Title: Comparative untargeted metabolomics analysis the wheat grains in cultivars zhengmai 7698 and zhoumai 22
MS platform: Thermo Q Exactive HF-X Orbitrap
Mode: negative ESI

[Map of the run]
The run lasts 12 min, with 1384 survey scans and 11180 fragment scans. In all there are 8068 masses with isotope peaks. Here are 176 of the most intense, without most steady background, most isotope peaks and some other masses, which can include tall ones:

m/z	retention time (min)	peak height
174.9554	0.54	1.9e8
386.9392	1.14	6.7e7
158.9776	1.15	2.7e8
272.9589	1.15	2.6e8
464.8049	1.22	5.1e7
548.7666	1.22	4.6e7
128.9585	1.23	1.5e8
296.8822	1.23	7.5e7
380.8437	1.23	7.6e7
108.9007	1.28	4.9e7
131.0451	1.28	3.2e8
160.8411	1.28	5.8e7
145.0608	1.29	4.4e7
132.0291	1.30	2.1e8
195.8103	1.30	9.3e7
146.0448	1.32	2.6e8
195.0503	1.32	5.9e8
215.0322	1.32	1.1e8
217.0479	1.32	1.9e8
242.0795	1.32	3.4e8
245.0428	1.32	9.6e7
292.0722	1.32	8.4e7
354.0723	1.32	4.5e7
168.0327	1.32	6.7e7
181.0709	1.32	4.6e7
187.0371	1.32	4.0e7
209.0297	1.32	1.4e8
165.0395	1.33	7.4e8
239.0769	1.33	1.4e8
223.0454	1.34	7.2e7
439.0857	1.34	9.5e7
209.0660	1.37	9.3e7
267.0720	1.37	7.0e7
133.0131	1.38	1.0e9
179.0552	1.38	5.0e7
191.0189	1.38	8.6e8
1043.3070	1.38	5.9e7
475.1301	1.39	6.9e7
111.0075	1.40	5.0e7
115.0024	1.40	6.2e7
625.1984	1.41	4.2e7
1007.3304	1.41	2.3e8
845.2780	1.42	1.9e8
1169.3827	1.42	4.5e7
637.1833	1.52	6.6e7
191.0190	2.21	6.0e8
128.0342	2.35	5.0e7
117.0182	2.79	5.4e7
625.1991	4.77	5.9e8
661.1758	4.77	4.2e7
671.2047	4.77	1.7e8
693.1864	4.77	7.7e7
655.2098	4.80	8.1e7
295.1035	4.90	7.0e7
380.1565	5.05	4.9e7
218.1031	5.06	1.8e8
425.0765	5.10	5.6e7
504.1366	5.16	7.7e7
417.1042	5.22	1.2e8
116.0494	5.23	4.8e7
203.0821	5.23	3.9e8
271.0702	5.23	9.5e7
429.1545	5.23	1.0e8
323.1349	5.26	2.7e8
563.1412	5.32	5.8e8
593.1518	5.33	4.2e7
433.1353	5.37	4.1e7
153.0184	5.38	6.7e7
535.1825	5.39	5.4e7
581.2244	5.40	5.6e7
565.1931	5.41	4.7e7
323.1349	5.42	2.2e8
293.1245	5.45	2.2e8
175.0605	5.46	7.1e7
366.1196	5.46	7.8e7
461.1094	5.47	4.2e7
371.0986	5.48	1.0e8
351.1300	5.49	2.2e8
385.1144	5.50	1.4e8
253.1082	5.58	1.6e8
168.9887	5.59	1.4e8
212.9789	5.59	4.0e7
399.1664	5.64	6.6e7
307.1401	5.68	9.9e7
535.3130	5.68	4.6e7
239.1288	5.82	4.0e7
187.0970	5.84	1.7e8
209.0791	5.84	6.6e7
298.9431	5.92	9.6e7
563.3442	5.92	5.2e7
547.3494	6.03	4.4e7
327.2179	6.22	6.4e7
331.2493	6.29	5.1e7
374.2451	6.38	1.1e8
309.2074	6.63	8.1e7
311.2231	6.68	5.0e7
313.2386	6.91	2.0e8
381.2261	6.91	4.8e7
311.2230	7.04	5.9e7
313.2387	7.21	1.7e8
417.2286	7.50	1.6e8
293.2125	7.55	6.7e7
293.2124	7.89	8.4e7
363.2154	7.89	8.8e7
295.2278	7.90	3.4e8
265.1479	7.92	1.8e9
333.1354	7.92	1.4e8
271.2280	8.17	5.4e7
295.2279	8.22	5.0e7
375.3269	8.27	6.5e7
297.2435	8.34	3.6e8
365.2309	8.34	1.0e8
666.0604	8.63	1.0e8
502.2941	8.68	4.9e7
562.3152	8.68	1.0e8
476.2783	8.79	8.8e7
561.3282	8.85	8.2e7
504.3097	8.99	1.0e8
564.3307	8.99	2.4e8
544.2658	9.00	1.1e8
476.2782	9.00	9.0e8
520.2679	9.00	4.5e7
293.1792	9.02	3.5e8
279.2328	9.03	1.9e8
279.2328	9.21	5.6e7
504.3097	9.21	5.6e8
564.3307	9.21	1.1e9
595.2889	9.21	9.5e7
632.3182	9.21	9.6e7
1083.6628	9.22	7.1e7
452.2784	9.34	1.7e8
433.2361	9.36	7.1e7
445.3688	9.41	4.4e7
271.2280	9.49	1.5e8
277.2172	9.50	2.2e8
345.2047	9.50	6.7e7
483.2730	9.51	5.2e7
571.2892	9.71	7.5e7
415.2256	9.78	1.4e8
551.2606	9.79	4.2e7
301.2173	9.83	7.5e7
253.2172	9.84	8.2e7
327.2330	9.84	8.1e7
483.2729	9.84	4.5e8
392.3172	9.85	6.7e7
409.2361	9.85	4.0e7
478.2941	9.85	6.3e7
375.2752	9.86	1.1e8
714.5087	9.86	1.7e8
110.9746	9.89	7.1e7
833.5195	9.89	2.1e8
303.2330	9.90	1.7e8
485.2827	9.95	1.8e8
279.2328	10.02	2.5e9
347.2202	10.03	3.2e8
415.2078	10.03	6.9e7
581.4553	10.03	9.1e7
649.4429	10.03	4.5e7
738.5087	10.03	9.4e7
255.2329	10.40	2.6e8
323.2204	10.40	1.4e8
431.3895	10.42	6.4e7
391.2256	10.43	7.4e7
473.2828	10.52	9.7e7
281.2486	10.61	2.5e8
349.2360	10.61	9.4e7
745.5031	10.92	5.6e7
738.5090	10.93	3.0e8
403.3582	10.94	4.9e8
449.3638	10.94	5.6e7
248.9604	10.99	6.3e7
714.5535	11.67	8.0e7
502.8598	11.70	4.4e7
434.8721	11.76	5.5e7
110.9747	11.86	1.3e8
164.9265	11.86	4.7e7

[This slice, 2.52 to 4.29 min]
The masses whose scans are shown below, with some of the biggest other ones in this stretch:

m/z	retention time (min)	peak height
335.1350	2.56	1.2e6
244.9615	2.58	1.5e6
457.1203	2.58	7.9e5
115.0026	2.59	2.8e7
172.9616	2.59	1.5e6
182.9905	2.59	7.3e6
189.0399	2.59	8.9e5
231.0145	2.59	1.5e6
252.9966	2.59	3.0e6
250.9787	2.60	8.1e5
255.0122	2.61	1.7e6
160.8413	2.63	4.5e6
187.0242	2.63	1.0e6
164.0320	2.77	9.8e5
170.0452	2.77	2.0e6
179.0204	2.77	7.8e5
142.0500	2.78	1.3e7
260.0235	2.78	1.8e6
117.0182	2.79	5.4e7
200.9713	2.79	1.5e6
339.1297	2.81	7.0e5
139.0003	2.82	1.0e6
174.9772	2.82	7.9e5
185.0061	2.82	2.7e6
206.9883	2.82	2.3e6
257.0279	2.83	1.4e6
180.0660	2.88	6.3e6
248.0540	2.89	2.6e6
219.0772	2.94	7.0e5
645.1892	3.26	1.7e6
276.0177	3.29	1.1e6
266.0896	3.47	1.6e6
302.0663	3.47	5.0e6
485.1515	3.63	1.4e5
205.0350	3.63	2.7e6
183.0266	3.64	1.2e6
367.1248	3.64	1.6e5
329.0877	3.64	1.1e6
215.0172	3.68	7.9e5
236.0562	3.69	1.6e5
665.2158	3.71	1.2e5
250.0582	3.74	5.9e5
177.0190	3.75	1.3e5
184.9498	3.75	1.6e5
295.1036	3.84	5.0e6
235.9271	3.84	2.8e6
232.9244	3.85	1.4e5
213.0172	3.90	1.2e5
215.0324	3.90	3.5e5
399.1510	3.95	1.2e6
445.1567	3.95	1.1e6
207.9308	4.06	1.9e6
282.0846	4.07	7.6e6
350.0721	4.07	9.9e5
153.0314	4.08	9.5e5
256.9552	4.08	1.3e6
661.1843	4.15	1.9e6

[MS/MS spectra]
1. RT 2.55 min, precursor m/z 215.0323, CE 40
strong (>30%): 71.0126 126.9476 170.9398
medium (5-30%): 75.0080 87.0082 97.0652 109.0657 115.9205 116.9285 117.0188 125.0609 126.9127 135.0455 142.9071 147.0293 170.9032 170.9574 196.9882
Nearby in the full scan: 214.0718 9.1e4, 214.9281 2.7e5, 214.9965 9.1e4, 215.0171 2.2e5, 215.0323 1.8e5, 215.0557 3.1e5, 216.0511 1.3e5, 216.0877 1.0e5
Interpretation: Unknown. The spectrum may be mixed.

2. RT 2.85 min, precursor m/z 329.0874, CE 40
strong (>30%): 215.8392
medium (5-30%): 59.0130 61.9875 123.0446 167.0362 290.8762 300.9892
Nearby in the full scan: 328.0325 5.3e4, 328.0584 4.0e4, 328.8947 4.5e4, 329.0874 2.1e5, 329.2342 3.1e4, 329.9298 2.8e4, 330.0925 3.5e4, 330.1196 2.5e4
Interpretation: No confident match or formula.

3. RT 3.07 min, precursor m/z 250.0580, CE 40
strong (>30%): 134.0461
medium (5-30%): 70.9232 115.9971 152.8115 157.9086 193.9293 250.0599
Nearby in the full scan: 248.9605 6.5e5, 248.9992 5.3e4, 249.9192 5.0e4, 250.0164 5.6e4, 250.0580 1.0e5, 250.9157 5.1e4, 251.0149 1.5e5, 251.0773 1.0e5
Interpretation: Ion formula probably C9H8N5O4-. A better scan would help confirm this. Estimated probability 0.83. The spectrum may be mixed.
Peak assignments:
- m/z 134.0461 C5H4N5- (loss of C4H4O4)

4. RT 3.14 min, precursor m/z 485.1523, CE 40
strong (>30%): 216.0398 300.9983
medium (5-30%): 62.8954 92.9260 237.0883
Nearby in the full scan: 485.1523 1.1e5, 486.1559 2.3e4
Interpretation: Candidate ion formulas, none certain: C26H24F3N2O2S- 0.55. The first would be C26H25F3N2O2S as [M-H]-.

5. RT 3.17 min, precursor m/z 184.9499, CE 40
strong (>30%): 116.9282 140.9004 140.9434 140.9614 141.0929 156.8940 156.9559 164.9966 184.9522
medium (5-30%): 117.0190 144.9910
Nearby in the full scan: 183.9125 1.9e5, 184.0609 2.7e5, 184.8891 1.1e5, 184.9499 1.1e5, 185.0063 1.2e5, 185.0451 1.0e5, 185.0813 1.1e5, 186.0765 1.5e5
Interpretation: Reads as inorganic or metal-containing ion. Estimated probability 0.80. The spectrum may be mixed.

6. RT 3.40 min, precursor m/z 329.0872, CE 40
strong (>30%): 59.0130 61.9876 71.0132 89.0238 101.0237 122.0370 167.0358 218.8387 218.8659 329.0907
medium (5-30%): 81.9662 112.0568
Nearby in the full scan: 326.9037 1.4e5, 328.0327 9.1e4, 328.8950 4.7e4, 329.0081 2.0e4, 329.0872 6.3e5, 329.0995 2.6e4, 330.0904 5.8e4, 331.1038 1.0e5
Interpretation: No annotation.

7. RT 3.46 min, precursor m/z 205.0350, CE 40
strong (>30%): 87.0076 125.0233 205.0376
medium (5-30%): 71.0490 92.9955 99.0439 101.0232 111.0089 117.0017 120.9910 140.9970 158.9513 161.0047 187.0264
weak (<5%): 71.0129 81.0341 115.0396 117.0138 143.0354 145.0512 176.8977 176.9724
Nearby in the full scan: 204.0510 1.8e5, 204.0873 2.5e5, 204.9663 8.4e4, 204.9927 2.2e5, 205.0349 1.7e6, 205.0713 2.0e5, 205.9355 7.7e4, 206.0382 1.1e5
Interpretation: The ion is C7H9O7-. Estimated probability 1.00.
Peak assignments:
- m/z 71.0490 C4H7O- (loss of C3H2O6)
- m/z 81.0341 C5H5O- (loss of C2H4O6)
- m/z 87.0076 C3H3O3- (loss of C4H6O4)
- m/z 99.0439 C5H7O2- (loss of C2H2O5)
- m/z 101.0232 C4H5O3- (loss of C3H4O4)
- m/z 111.0089 C5H3O3- (loss of C2H6O4)
- m/z 125.0233 C6H5O3- (loss of CH4O4)

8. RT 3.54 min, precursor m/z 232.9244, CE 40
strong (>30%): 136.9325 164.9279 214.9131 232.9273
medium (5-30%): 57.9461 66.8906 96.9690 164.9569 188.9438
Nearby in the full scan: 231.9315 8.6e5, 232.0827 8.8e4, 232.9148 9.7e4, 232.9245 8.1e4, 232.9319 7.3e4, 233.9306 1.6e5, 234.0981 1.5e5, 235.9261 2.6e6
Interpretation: Reads as inorganic or metal-containing ion. Estimated probability 0.80. The spectrum may be mixed.

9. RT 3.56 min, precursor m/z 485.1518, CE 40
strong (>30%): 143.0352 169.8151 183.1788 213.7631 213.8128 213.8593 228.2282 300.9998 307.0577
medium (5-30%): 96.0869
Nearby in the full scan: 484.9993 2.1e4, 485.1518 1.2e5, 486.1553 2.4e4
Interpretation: Ion formula probably C18H29O15-. A better scan would help confirm this. Much of the strong signal is not assigned to this ion.

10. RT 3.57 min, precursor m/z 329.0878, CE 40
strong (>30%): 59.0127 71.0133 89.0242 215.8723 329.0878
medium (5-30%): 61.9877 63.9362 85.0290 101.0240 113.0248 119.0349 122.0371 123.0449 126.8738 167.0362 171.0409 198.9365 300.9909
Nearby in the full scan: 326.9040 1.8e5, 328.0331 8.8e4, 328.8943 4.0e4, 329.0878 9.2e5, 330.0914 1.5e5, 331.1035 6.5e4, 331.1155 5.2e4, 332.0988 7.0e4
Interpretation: No confident match or formula.

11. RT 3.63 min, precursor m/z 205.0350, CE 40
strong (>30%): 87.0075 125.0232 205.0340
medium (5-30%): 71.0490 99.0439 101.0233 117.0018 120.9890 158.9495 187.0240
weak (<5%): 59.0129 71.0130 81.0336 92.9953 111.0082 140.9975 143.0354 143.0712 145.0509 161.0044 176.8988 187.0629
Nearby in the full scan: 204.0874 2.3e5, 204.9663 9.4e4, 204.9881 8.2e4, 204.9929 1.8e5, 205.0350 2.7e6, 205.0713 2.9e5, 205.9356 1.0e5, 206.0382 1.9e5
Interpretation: C7H10O7, seen as [M-H]-. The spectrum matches 2-methylcitrate, CC(C(=O)O)C(O)(CC(=O)O)C(=O)O (MSI level 2).
Peak assignments:
- m/z 71.0490 C4H7O- (loss of C3H2O6)
- m/z 81.0336 C5H5O- (loss of C2H4O6)
- m/z 87.0075 C3H3O3- (loss of C4H6O4)
- m/z 99.0439 C5H7O2- (loss of C2H2O5)
- m/z 101.0233 C4H5O3- (loss of C3H4O4)
- m/z 125.0232 C6H5O3- (loss of CH4O4)
- m/z 187.0240 C7H7O6- (loss of H2O)
- m/z 205.0340 C7H9O7- precursor

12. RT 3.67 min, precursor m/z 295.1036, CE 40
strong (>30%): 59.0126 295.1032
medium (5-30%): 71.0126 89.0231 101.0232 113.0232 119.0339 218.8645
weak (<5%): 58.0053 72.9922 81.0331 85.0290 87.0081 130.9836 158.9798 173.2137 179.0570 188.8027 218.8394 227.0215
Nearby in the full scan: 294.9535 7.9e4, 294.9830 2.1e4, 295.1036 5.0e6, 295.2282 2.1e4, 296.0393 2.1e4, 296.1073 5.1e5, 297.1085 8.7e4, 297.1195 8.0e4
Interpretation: The ion is C11H19O9-. Estimated probability 1.00.
Peak assignments:
- m/z 59.0126 C2H3O2-
- m/z 71.0126 C3H3O2-
- m/z 85.0290 C4H5O2-
- m/z 89.0231 C3H5O3-
- m/z 101.0232 C4H5O3- (loss of C7H14O6)
- m/z 113.0232 C5H5O3- (loss of C6H14O6)
- m/z 119.0339 C4H7O4- (loss of C7H12O5)
- m/z 295.1032 C11H19O9- precursor

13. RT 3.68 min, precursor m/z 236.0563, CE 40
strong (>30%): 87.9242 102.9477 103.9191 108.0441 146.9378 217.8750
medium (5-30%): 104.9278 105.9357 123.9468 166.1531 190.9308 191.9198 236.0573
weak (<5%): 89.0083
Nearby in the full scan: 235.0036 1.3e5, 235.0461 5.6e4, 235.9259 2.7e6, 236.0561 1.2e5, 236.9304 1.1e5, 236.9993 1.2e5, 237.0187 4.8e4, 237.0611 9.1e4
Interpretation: Reads as inorganic or metal-containing ion. Estimated probability 0.80. The spectrum may be mixed.

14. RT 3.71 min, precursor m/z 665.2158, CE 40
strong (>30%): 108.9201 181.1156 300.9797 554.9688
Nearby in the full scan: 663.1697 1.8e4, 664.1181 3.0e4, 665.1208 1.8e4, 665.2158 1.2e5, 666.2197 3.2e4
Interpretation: Ion formula probably C24H41O21-. A better scan would help confirm this. Much of the strong signal is not assigned to this ion.

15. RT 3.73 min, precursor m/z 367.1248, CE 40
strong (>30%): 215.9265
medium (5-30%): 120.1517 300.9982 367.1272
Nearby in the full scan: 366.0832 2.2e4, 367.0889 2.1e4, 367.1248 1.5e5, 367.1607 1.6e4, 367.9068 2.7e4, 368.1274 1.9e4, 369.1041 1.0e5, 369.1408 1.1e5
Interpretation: Ion formula probably C14H23O11-. A better scan would help confirm this. Much of the strong signal is not assigned to this ion.

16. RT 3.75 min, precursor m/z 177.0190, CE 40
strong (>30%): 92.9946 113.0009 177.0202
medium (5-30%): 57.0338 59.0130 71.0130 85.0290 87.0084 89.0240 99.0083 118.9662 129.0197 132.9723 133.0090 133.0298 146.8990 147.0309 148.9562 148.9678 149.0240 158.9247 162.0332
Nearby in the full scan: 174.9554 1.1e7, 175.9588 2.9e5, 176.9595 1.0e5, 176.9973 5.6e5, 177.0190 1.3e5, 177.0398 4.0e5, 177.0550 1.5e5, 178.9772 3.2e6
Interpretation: Unassigned. The spectrum may be mixed.

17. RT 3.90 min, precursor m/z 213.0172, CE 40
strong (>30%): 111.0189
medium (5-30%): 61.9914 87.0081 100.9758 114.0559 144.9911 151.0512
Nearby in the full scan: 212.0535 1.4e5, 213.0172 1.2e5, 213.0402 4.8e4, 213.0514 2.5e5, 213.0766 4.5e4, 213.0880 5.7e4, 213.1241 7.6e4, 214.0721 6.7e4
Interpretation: Unknown. The spectrum may be mixed.

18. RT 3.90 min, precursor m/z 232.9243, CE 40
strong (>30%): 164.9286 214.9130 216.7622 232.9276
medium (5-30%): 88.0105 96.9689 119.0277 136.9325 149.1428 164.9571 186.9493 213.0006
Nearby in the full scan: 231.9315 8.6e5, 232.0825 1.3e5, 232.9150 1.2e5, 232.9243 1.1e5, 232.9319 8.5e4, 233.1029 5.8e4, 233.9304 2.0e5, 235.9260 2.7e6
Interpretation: Reads as inorganic or metal-containing ion. Estimated probability 0.80. The spectrum may be mixed.

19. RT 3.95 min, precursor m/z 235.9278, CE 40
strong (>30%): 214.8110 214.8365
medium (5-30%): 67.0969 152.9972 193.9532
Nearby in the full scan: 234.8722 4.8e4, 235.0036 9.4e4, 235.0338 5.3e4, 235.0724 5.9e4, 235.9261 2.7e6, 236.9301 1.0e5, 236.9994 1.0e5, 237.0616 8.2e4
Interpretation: Reads as inorganic or metal-containing ion. Estimated probability 0.65.

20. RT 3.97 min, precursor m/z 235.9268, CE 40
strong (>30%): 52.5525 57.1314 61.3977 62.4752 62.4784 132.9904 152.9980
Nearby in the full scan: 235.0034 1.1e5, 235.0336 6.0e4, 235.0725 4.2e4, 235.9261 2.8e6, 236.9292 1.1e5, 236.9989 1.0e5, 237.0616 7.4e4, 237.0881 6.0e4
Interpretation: Reads as inorganic or metal-containing ion. A better scan would help confirm this. Estimated probability 0.78.

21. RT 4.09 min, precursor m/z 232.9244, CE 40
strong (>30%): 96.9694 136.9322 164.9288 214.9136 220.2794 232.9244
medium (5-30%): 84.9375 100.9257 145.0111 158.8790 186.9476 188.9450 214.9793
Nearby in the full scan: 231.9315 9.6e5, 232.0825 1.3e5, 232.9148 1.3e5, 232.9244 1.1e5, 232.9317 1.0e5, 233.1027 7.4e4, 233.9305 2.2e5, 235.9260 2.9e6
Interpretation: Reads as inorganic or metal-containing ion. Estimated probability 0.80. The spectrum may be mixed.

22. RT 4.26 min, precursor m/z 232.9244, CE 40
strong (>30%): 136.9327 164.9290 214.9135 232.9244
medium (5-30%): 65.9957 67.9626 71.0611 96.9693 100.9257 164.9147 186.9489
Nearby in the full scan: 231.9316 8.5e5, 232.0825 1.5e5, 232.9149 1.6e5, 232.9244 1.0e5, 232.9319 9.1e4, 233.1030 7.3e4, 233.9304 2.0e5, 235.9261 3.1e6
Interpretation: Reads as inorganic or metal-containing ion. Estimated probability 0.80. The spectrum may be mixed.

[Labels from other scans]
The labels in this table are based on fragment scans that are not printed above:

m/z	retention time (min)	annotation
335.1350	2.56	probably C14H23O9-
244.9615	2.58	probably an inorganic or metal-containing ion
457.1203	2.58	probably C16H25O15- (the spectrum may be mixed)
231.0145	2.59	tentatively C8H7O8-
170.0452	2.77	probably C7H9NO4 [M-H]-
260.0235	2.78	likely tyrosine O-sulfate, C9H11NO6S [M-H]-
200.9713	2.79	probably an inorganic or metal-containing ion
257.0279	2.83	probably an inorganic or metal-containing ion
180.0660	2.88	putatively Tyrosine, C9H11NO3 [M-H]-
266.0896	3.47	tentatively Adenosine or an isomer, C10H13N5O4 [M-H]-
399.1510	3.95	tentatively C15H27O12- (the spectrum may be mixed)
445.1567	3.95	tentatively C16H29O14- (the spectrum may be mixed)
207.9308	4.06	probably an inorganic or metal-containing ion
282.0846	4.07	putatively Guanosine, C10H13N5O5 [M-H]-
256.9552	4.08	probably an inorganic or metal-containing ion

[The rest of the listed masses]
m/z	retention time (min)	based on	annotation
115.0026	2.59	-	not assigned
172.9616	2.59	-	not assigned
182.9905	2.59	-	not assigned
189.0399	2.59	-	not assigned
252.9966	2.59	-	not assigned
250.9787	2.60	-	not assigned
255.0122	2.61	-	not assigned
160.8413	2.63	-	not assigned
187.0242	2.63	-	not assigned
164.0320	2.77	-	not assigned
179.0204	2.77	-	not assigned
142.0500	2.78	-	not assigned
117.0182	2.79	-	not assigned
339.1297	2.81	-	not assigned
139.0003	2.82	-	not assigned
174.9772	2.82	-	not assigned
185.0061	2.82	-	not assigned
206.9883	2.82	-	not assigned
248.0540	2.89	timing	probably [M-H+HCOONa]- of the molecule that gives 180.0660 (putatively Tyrosine)
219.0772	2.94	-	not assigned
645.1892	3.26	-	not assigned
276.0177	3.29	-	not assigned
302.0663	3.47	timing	probably [M+Cl]- of the molecule that gives 266.0896 (tentatively Adenosine or an isomer)
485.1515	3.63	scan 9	tentatively C18H29O15- (the spectrum may be mixed)
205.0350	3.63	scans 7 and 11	putatively 2-methylcitrate, C7H10O7 [M-H]-
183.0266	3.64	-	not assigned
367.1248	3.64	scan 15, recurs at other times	tentatively C14H23O11- (the spectrum may be mixed) (perhaps background, or a peak's tail)
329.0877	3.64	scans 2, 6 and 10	not assigned
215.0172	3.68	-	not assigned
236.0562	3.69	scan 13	probably an inorganic or metal-containing ion
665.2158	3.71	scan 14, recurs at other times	tentatively C24H41O21- (the spectrum may be mixed) (perhaps background, or a peak's tail)
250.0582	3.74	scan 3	tentatively C9H8N5O4- (the spectrum may be mixed)
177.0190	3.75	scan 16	not assigned
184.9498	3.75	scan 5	probably an inorganic or metal-containing ion
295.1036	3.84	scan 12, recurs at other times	C11H19O9- (perhaps background, or a peak's tail)
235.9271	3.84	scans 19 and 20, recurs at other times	probably an inorganic or metal-containing ion (perhaps background, or a peak's tail)
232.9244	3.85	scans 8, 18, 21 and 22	probably an inorganic or metal-containing ion
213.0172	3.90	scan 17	not assigned
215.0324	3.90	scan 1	not assigned
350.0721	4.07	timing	probably [M-H+HCOONa]- of the molecule that gives 282.0846 (putatively Guanosine)
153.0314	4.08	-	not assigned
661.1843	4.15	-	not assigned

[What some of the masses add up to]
- At 2.88 min, 2 masses probably come from one molecule, putatively Tyrosine (C9H11NO3): 180.0660 [M-H]- and 248.0540 [M-H+HCOONa]-.
- At 3.47 min, 2 masses probably come from one molecule, tentatively Adenosine or an isomer (C10H13N5O4): 266.0896 [M-H]- and 302.0663 [M+Cl]-.
- At 4.07 min, 2 masses probably come from one molecule, putatively Guanosine (C10H13N5O5): 282.0846 [M-H]- and 350.0721 [M-H+HCOONa]-.